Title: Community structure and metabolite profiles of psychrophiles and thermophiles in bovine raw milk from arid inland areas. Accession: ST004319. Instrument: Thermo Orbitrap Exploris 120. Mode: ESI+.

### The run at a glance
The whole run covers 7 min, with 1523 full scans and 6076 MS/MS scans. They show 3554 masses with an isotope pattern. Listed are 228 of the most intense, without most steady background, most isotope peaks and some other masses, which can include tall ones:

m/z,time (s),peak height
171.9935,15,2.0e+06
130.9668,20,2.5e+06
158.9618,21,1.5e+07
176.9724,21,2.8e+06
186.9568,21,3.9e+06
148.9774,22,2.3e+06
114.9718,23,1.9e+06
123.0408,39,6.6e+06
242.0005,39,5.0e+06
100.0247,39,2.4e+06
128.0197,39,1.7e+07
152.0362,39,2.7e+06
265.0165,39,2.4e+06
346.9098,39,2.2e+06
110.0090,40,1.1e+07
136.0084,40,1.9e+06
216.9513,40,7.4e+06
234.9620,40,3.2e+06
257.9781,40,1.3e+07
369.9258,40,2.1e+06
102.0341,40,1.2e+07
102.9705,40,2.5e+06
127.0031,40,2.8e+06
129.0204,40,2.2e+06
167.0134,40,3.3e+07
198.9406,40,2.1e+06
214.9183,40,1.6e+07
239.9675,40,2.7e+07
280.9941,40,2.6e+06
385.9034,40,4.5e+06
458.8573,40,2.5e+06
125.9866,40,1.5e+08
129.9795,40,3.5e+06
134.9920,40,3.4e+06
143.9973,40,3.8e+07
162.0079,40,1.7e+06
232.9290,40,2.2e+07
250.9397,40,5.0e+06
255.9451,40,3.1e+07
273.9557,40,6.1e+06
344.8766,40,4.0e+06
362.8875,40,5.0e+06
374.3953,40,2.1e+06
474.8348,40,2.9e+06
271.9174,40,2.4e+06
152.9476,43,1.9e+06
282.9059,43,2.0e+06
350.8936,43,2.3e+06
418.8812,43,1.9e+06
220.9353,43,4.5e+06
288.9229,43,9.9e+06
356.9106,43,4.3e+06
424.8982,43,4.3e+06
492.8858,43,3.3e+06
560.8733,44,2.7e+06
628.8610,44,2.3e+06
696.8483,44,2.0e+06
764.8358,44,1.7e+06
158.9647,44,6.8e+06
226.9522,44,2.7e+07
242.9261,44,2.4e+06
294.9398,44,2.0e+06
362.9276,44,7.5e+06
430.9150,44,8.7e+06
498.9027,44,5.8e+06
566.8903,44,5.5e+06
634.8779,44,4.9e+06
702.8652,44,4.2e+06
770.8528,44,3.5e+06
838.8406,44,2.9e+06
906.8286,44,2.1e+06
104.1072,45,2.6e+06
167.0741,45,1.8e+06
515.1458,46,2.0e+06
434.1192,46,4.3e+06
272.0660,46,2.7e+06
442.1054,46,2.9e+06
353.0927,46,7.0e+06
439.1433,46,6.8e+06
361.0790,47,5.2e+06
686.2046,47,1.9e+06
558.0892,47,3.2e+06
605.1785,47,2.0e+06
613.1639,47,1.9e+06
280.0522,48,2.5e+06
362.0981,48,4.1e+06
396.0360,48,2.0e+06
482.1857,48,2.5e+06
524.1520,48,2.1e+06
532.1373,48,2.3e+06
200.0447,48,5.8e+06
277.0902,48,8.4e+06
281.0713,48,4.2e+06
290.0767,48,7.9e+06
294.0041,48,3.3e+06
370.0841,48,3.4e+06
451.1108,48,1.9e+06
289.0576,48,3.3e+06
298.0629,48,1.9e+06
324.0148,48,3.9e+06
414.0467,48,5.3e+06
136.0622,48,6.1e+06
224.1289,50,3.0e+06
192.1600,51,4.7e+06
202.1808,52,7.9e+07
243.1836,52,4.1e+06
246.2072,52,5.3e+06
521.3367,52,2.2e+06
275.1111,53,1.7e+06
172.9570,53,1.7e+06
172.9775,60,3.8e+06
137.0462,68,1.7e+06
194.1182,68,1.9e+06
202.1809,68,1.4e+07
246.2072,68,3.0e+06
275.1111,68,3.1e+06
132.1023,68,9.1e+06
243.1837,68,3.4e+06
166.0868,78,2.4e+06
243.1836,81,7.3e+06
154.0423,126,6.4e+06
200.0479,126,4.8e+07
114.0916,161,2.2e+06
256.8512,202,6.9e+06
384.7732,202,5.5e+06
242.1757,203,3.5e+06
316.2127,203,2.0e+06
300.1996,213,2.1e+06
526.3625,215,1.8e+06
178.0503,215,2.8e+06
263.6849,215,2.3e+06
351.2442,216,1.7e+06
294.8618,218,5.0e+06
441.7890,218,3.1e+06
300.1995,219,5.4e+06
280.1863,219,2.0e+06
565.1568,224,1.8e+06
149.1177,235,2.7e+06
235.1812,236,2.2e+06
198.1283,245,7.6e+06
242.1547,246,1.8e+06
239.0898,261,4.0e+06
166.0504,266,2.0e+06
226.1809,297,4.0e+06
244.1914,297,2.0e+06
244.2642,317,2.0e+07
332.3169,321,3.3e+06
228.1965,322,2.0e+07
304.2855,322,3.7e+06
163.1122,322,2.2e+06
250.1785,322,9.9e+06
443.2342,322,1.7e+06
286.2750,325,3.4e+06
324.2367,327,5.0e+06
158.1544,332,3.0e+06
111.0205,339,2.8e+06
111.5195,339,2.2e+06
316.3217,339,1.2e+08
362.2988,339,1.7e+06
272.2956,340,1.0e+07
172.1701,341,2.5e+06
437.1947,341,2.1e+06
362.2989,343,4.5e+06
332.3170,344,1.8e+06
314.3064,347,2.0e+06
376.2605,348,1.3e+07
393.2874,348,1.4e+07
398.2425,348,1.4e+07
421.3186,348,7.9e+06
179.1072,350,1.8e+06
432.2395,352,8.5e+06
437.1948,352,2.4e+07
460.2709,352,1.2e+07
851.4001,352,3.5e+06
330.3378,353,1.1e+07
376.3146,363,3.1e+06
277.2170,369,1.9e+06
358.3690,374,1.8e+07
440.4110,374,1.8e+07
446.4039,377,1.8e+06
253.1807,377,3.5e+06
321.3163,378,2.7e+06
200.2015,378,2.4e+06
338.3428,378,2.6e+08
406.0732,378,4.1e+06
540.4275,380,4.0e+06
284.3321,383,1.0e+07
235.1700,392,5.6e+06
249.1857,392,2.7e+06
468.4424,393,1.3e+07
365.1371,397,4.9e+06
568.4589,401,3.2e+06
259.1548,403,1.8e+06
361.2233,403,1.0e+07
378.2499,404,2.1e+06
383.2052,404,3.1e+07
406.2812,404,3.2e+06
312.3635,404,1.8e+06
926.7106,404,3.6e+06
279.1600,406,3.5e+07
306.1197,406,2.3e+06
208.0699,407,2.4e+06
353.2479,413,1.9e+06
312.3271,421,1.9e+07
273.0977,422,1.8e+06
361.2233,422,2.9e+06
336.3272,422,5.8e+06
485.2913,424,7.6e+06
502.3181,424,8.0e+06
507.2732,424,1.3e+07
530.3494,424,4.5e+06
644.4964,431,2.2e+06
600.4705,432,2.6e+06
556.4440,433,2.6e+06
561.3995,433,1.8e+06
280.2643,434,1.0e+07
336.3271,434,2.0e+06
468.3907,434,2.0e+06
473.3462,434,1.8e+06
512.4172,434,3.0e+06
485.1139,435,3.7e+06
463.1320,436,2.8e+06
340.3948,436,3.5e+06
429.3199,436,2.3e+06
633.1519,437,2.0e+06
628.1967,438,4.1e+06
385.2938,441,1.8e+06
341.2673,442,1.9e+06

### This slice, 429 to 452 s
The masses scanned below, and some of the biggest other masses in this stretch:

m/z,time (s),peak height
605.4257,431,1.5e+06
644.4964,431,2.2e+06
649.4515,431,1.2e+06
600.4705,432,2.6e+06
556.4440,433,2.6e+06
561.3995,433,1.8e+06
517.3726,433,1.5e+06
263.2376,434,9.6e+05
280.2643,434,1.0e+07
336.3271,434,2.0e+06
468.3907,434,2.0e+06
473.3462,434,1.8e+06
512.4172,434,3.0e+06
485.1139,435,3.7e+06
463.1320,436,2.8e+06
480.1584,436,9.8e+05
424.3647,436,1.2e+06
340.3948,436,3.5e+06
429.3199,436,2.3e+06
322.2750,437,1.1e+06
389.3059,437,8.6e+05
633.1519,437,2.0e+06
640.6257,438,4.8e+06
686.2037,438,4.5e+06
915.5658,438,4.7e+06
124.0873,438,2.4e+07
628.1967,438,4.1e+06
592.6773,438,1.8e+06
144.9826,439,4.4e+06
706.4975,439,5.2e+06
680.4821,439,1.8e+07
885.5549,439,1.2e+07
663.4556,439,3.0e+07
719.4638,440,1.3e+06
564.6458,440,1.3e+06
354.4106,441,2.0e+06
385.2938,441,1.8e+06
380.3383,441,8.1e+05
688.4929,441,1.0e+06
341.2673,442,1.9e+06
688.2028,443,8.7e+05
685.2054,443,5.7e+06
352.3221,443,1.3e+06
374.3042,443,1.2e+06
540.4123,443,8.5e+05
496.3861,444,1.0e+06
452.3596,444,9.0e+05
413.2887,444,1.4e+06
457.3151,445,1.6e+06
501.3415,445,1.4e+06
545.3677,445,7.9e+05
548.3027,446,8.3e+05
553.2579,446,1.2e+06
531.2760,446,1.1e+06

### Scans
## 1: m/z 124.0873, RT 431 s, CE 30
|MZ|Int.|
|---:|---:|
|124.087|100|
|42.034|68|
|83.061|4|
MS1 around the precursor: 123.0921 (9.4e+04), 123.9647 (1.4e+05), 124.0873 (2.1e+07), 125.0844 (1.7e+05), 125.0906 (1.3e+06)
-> Ion C6H10N3+, likely [M+H]+ of C6H9N3; structure open.
Assigned peaks:
- 124.087 precursor
- 83.061 C4H7N2+ (C2H3N lost)
- 42.034 C2H4N+ (C4H6N2 lost)
Possible structures for C6H9N3 [M+H]+ (probability):
- 2,4,6-trimethyl-1,3,5-triazine, Cc1nc(C)nc(C)n1 (43%)
- 3,3'-Iminobispropanenitrile, N#CCCNCCC#N (10%)
- 2,5-dimethylpyrimidin-4-amine, Cc1ncc(C)c(N)n1 (3%)
- something else (44%)

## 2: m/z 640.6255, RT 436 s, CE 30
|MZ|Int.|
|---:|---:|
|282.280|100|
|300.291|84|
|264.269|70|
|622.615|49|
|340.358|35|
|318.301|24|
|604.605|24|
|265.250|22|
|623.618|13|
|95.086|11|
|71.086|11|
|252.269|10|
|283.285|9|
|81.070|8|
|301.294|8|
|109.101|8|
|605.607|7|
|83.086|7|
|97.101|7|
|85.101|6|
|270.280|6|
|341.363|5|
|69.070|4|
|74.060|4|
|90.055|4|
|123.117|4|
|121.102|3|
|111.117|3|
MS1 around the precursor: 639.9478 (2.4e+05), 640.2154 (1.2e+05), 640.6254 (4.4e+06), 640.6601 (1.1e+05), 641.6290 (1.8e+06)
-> Likely the lipid Cer 40:0;O3 (C40H81NO4, [M+H]+).
Assigned peaks:
- 622.615 C40H80NO3+ (H2O lost)
- 604.605 C40H78NO2+ (2 H2O lost)
- 340.358 C22H46NO+
- 318.301 C18H40NO3+
- 300.291 C18H38NO2+
- 282.280 C18H36NO+
- 270.280 C17H36NO+
- 264.269 C18H34N+
- 252.269 C17H34N+
- 109.101 C8H13+
- 97.101 C7H13+
- 95.086 C7H11+
- 85.101 C6H13+
- 83.086 C6H11+
- 81.070 C6H9+
- 74.060 C3H8NO+
- 71.086 C5H11+
- 69.070 C5H9+

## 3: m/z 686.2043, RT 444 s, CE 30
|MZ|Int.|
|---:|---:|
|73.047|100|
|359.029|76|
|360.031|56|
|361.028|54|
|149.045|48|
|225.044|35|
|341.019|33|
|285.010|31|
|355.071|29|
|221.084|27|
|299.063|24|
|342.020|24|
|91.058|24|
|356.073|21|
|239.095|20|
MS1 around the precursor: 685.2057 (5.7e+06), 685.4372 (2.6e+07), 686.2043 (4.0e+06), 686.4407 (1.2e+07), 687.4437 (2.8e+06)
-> Likely siloxane background ion. The spectrum may be mixed.

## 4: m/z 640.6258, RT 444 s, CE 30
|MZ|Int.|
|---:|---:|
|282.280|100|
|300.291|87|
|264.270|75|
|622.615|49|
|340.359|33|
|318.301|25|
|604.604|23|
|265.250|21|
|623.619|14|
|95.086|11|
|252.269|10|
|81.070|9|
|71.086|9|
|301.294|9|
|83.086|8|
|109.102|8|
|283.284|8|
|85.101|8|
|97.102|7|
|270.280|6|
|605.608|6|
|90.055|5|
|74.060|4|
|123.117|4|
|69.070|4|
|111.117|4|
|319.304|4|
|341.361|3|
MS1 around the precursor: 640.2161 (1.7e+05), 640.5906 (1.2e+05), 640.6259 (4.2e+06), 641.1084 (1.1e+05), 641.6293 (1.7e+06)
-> Likely the lipid Cer 40:0;O3 (C40H81NO4, [M+H]+).
Assigned peaks:
- 622.615 C40H80NO3+ (H2O lost)
- 604.604 C40H78NO2+ (2 H2O lost)
- 340.359 C22H46NO+
- 318.301 C18H40NO3+
- 300.291 C18H38NO2+
- 282.280 C18H36NO+
- 270.280 C17H36NO+
- 264.270 C18H34N+
- 252.269 C17H34N+
- 109.102 C8H13+
- 97.102 C7H13+
- 95.086 C7H11+
- 90.055 C3H8NO2+
- 85.101 C6H13+
- 83.086 C6H11+
- 81.070 C6H9+
- 74.060 C3H8NO+
- 71.086 C5H11+

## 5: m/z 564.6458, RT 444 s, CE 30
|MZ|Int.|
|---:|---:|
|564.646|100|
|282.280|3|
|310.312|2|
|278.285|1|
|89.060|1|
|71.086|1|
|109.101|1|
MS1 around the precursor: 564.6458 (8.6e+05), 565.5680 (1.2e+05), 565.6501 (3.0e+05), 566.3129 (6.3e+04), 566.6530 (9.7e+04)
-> By mass alone: 109.101 C8H13+, 89.060 C4H9O2+, 71.086 C5H11+. Possible markers: 89.060 (polyethylene glycol unit).

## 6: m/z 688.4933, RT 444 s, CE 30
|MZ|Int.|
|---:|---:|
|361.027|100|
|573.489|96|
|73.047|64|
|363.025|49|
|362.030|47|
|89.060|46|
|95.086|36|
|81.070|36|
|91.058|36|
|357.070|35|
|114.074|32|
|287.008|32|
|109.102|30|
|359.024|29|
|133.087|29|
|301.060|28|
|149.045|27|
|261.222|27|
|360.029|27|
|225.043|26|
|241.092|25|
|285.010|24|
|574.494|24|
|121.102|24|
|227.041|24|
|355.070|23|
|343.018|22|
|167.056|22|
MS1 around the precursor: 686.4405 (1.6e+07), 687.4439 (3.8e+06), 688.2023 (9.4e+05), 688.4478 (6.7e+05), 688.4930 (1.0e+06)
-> Best ion formula, uncertain: C37H71NO8P+. The spectrum may be mixed.

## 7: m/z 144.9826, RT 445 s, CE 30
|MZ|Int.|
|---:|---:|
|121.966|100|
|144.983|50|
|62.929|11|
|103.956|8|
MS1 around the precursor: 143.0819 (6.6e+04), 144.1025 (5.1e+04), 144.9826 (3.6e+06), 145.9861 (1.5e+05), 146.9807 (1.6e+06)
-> Likely inorganic or metal-containing ion.

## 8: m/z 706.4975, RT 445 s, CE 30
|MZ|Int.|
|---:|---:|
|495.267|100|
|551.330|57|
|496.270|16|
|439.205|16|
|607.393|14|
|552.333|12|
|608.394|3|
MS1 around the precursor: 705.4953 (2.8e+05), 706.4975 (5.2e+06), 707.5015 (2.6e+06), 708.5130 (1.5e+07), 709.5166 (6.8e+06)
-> Ranked ion formulas (unconfirmed): C44H69NO4P+, score 0.33.

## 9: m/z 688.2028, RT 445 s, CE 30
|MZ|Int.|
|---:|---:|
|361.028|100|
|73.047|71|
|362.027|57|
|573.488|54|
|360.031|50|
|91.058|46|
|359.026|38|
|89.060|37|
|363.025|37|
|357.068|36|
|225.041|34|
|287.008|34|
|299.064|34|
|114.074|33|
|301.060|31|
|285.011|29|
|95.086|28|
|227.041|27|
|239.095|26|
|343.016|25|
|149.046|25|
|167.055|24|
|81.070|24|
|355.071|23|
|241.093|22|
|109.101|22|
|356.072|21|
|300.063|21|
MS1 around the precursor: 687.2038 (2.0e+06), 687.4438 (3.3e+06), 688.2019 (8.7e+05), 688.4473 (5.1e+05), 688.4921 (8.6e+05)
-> By mass alone: 109.101 C8H13+, 95.086 C7H11+, 89.060 C4H9O2+, 81.070 C6H9+. Possible markers: 89.060 (polyethylene glycol unit). The spectrum may be mixed.

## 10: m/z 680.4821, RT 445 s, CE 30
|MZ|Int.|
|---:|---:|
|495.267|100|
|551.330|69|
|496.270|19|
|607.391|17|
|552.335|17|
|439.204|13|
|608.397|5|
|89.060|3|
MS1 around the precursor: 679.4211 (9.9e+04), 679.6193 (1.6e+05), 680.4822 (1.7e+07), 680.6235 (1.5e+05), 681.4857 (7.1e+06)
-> [M+NH4]+ of C42H63O4P; best candidate, uncertain: Tris(2,4-di-tert-butylphenyl)phosphate, CC(C)(C)c1ccc(OP(=O)(Oc2ccc(C(C)(C)C)cc2C(C)(C)C)Oc2ccc(C(C)(C)C)cc2C(C)(C)C)c(C(C)(C)C)c1. Class: Organic phosphoric acids and derivatives.
Assigned peaks:
- 551.330 C34H48O4P+
- 495.267 C30H40O4P+
- 439.204 C26H32O4P+
Possible structures for C42H63O4P [M+NH4]+ (probability):
- Tris(2,4-di-tert-butylphenyl)phosphate, CC(C)(C)c1ccc(OP(=O)(Oc2ccc(C(C)(C)C)cc2C(C)(C)C)Oc2ccc(C(C)(C)C)cc2C(C)(C)C)c(C(C)(C)C)c1 (61%)
- something else (39%)

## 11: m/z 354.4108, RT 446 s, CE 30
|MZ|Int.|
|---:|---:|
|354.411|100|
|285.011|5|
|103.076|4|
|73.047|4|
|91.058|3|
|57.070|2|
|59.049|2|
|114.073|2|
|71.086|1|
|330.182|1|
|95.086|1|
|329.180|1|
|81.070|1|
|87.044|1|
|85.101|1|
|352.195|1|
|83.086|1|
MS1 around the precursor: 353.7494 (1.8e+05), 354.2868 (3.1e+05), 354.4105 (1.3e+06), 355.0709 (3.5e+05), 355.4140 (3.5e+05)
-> Likely siloxane background ion.

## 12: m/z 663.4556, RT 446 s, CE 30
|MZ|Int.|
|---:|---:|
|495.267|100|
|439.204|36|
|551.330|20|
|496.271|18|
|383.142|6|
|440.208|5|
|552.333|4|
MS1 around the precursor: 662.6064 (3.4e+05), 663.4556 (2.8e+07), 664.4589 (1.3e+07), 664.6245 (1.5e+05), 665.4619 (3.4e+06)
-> Likely Tris(2,4-di-tert-butylphenyl)phosphate, CC(C)(C)c1ccc(OP(=O)(Oc2ccc(C(C)(C)C)cc2C(C)(C)C)Oc2ccc(C(C)(C)C)cc2C(C)(C)C)c(C(C)(C)C)c1 (C42H63O4P, [M+H]+). Class: Organic phosphoric acids and derivatives.
Assigned peaks:
- 551.330 C34H48O4P+
- 495.267 C30H40O4P+
- 439.204 C26H32O4P+
- 383.142 C22H24O4P+
Possible structures for C42H63O4P [M+H]+ (probability):
- Tris(2,4-di-tert-butylphenyl)phosphate, CC(C)(C)c1ccc(OP(=O)(Oc2ccc(C(C)(C)C)cc2C(C)(C)C)Oc2ccc(C(C)(C)C)cc2C(C)(C)C)c(C(C)(C)C)c1 (83%)
- something else (17%)

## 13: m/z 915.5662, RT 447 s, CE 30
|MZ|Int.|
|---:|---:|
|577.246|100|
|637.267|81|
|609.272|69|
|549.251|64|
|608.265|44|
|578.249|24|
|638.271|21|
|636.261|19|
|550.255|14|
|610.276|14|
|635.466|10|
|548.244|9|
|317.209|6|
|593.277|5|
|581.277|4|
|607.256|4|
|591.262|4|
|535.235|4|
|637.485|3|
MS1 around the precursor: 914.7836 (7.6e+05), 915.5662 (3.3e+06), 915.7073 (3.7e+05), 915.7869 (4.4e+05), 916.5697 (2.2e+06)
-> Best ion formula, uncertain: C56H75N4O7+.
Assigned peaks:
- 637.267 C36H37N4O7+
- 636.261 C36H36N4O7+•
- 635.466 C36H63N2O7+
- 609.272 C35H37N4O6+
- 607.256 C35H35N4O6+
- 593.277 C35H37N4O5+
- 581.277 C34H37N4O5+
- 577.246 C34H33N4O5+
- 549.251 C33H33N4O4+
- 548.244 C35H34NO5+

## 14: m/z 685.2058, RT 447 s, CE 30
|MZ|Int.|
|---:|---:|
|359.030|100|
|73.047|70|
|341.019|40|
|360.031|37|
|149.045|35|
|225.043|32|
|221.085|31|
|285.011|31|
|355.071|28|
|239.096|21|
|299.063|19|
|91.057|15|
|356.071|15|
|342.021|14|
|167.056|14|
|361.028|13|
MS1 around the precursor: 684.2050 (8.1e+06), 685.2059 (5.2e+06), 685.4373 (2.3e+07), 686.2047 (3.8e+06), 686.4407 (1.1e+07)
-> Likely siloxane background ion. The spectrum may be mixed.

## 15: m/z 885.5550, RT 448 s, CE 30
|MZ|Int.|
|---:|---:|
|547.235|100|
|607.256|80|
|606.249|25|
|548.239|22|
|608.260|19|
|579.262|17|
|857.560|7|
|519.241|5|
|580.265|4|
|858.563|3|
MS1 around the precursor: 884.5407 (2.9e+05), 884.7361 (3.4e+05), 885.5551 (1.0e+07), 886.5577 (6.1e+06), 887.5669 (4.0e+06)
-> [M+H]+ of C55H72N4O6; a weak lead is Pheophytin-b, C=Cc1c(C)c2cc3nc(c4c5[nH]c(cc6nc(cc1[nH]2)C(C=O)=C6CC)c(C)c5C(=O)C4C(=O)OC)C(CCC(=O)OCC=C(C)CCCC(C)CCCC(C)CCCC(C)C)C3C or something close to it. Class: Tetrapyrroles and derivatives.
Assigned peaks:
- 857.560 C54H73N4O5+ (CO lost)
- 607.256 C35H35N4O6+
- 606.249 C35H34N4O6+•
- 579.262 C34H35N4O5+
- 547.235 C33H31N4O4+
- 519.241 C32H31N4O3+

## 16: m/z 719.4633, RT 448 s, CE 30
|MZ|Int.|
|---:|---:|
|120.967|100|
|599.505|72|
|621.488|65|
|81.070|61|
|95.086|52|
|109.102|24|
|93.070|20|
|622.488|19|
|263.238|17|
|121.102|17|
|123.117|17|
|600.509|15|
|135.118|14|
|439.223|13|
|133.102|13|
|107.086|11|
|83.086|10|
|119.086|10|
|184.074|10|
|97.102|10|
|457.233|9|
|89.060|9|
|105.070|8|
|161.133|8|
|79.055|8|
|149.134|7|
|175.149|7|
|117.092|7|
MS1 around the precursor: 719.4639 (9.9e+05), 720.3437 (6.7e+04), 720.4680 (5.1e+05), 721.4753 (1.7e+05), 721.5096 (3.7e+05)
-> Best ion formula, uncertain: C39H69NaO8P+. Class: Glycerophospholipids.
Assigned peaks:
- 621.488 C39H66NaO4+ (H3PO4 lost)
- 457.233 C21H39NaO7P+
- 439.223 C21H37NaO6P+
- 263.238 C18H31O+
- 175.149 C13H19+
- 161.133 C12H17+
- 149.134 C11H17+
- 135.118 C10H15+
- 133.102 C10H13+
- 123.117 C9H15+
- 121.102 C9H13+
- 119.086 C9H11+
- 117.092 C6H13O2+
- 109.102 C8H13+
- 107.086 C8H11+
- 105.070 C8H9+
- 97.102 C7H13+
- 95.086 C7H11+
- 93.070 C7H9+
- 83.086 C6H11+
- 81.070 C6H9+
- 79.055 C6H7+

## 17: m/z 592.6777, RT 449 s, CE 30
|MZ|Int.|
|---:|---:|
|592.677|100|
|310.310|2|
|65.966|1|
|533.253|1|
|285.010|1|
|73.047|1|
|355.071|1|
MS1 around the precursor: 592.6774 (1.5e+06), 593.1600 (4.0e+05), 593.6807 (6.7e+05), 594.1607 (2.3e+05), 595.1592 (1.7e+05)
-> Likely siloxane background ion. This scan alone may not settle the call.

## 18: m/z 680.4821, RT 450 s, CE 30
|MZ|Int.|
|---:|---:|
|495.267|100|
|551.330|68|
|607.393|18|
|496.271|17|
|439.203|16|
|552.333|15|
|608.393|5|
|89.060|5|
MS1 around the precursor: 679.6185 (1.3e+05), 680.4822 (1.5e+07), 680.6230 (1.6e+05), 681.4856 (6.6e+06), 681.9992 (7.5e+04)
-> [M+NH4]+ of C42H63O4P; best candidate, uncertain: Tris(2,4-di-tert-butylphenyl)phosphate, CC(C)(C)c1ccc(OP(=O)(Oc2ccc(C(C)(C)C)cc2C(C)(C)C)Oc2ccc(C(C)(C)C)cc2C(C)(C)C)c(C(C)(C)C)c1. Class: Organic phosphoric acids and derivatives.
Assigned peaks:
- 607.393 C38H56O4P+ (C4H11N lost)
- 551.330 C34H48O4P+
- 495.267 C30H40O4P+
- 439.203 C26H32O4P+
Possible structures for C42H63O4P [M+NH4]+ (probability):
- Tris(2,4-di-tert-butylphenyl)phosphate, CC(C)(C)c1ccc(OP(=O)(Oc2ccc(C(C)(C)C)cc2C(C)(C)C)Oc2ccc(C(C)(C)C)cc2C(C)(C)C)c(C(C)(C)C)c1 (61%)
- something else (39%)

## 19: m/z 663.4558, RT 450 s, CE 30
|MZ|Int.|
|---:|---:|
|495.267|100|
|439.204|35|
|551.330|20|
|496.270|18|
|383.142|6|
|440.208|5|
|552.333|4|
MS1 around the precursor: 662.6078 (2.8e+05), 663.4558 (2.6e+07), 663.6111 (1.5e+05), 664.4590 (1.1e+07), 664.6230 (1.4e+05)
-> Likely Tris(2,4-di-tert-butylphenyl)phosphate, CC(C)(C)c1ccc(OP(=O)(Oc2ccc(C(C)(C)C)cc2C(C)(C)C)Oc2ccc(C(C)(C)C)cc2C(C)(C)C)c(C(C)(C)C)c1 (C42H63O4P, [M+H]+). Class: Organic phosphoric acids and derivatives.
Assigned peaks:
- 551.330 C34H48O4P+
- 495.267 C30H40O4P+
- 439.204 C26H32O4P+
- 383.142 C22H24O4P+
Possible structures for C42H63O4P [M+H]+ (probability):
- Tris(2,4-di-tert-butylphenyl)phosphate, CC(C)(C)c1ccc(OP(=O)(Oc2ccc(C(C)(C)C)cc2C(C)(C)C)Oc2ccc(C(C)(C)C)cc2C(C)(C)C)c(C(C)(C)C)c1 (83%)
- something else (17%)

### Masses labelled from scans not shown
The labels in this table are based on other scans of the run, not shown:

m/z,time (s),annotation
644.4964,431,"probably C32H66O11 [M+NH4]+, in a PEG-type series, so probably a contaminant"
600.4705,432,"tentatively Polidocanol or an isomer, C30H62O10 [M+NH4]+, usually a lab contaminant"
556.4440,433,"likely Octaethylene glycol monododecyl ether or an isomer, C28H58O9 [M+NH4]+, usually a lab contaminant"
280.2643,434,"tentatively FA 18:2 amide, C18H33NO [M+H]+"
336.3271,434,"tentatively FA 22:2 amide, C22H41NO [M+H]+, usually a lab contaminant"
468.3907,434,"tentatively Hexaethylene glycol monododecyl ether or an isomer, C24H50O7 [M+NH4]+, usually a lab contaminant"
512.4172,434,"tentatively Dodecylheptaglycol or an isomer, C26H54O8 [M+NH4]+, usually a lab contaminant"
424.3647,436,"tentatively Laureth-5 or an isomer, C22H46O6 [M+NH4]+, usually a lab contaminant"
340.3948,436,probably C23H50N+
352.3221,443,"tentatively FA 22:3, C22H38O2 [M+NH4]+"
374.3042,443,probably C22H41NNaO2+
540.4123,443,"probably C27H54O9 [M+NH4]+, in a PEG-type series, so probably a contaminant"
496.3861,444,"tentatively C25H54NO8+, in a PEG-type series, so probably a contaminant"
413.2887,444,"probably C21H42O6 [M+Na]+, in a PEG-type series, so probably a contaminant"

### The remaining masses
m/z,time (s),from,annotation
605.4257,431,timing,"probably [M+Na]+ of the molecule that gives 600.4705 (tentatively Polidocanol or an isomer), usually a lab contaminant"
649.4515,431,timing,"probably [M+Na]+ of the molecule that gives 644.4964 (C32H66O11), in a PEG-type series, so probably a contaminant"
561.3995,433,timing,"probably [M+Na]+ of the molecule that gives 556.4440 (likely Octaethylene glycol monododecyl ether or an isomer), usually a lab contaminant"
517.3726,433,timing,"probably [M+Na]+ of the molecule that gives 512.4172 (tentatively Dodecylheptaglycol or an isomer), usually a lab contaminant"
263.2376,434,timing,probably [M+H-NH3]+ of the molecule that gives 280.2643 (tentatively FA 18:2 amide)
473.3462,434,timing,"probably [M+Na]+ of the molecule that gives 468.3907 (tentatively Hexaethylene glycol monododecyl ether or an isomer), usually a lab contaminant"
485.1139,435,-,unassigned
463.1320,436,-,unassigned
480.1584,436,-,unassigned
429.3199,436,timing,"probably [M+Na]+ of the molecule that gives 424.3647 (tentatively Laureth-5 or an isomer), usually a lab contaminant"
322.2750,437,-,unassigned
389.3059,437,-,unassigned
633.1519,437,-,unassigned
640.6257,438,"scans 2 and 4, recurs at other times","likely Cer 40:0;O3, C40H81NO4 [M+H]+ (perhaps background, or a peak's tail)"
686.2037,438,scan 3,probably a siloxane background ion
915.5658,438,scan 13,tentatively C56H75N4O7+
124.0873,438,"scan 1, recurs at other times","probably C6H9N3 [M+H]+ (perhaps background, or a peak's tail)"
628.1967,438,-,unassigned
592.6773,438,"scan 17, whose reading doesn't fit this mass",unassigned
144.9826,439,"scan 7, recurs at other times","probably an inorganic or metal-containing ion (perhaps background, or a peak's tail)"
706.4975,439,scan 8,unassigned
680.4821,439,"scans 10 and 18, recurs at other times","tentatively Tris(2,4-di-tert-butylphenyl)phosphate, C42H63O4P [M+NH4]+, usually a lab contaminant (perhaps background, or a peak's tail)"
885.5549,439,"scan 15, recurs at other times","tentatively Pheophytin-b or an isomer, C55H72N4O6 [M+H]+ (perhaps background, or a peak's tail)"
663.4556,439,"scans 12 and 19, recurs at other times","likely Tris(2,4-di-tert-butylphenyl)phosphate, C42H63O4P [M+H]+, usually a lab contaminant (perhaps background, or a peak's tail)"
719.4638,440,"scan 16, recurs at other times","tentatively C39H69NaO8P+ (perhaps background, or a peak's tail)"
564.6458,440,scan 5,unassigned
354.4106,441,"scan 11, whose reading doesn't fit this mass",unassigned
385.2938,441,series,"likely an ethoxylated polymer, in a series with steps of C2H4O"
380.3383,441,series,"likely an ethoxylated polymer, in a series with steps of C2H4O"
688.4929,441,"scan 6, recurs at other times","tentatively C37H71NO8P+ (the spectrum may be mixed) (perhaps background, or a peak's tail)"
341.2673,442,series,"likely an ethoxylated polymer, in a series with steps of C2H4O"
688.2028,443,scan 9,unassigned
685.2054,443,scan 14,probably a siloxane background ion
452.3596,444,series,"likely an ethoxylated polymer, in a series with steps of C2H4O"
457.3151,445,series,"likely an ethoxylated polymer, in a series with steps of C2H4O"
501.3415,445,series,"likely an ethoxylated polymer, in a series with steps of C2H4O"
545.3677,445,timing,"probably [M+Na]+ of the molecule that gives 540.4123 (C27H54O9), in a PEG-type series, so probably a contaminant"
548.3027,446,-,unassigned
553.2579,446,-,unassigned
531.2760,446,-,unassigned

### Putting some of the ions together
- At 431 s, 2 masses probably come from one molecule, C32H66O11, in a PEG-type series, so probably a contaminant: 644.4964 [M+NH4]+ and 649.4515 [M+Na]+.
- At 432 s, 2 masses probably come from one molecule, tentatively Polidocanol or an isomer (C30H62O10), usually a lab contaminant: 600.4705 [M+NH4]+ and 605.4257 [M+Na]+.
- At 433 s, 2 masses probably come from one molecule, likely Octaethylene glycol monododecyl ether or an isomer (C28H58O9), usually a lab contaminant: 556.4440 [M+NH4]+ and 561.3995 [M+Na]+.
- At 434 s, 2 masses probably come from one molecule, tentatively FA 18:2 amide (C18H33NO): 280.2643 [M+H]+ and 263.2376 [M+H-NH3]+.
- At 434 s, 2 masses probably come from one molecule, tentatively Dodecylheptaglycol or an isomer (C26H54O8), usually a lab contaminant: 512.4172 [M+NH4]+ and 517.3726 [M+Na]+.
- At 434 s, 2 masses probably come from one molecule, tentatively Hexaethylene glycol monododecyl ether or an isomer (C24H50O7), usually a lab contaminant: 468.3907 [M+NH4]+ and 473.3462 [M+Na]+.
- At 436 s, 2 masses probably come from one molecule, tentatively Laureth-5 or an isomer (C22H46O6), usually a lab contaminant: 424.3647 [M+NH4]+ and 429.3199 [M+Na]+.
- At 443 s, 2 masses probably come from one molecule, C27H54O9, in a PEG-type series, so probably a contaminant: 540.4123 [M+NH4]+ and 545.3677 [M+Na]+.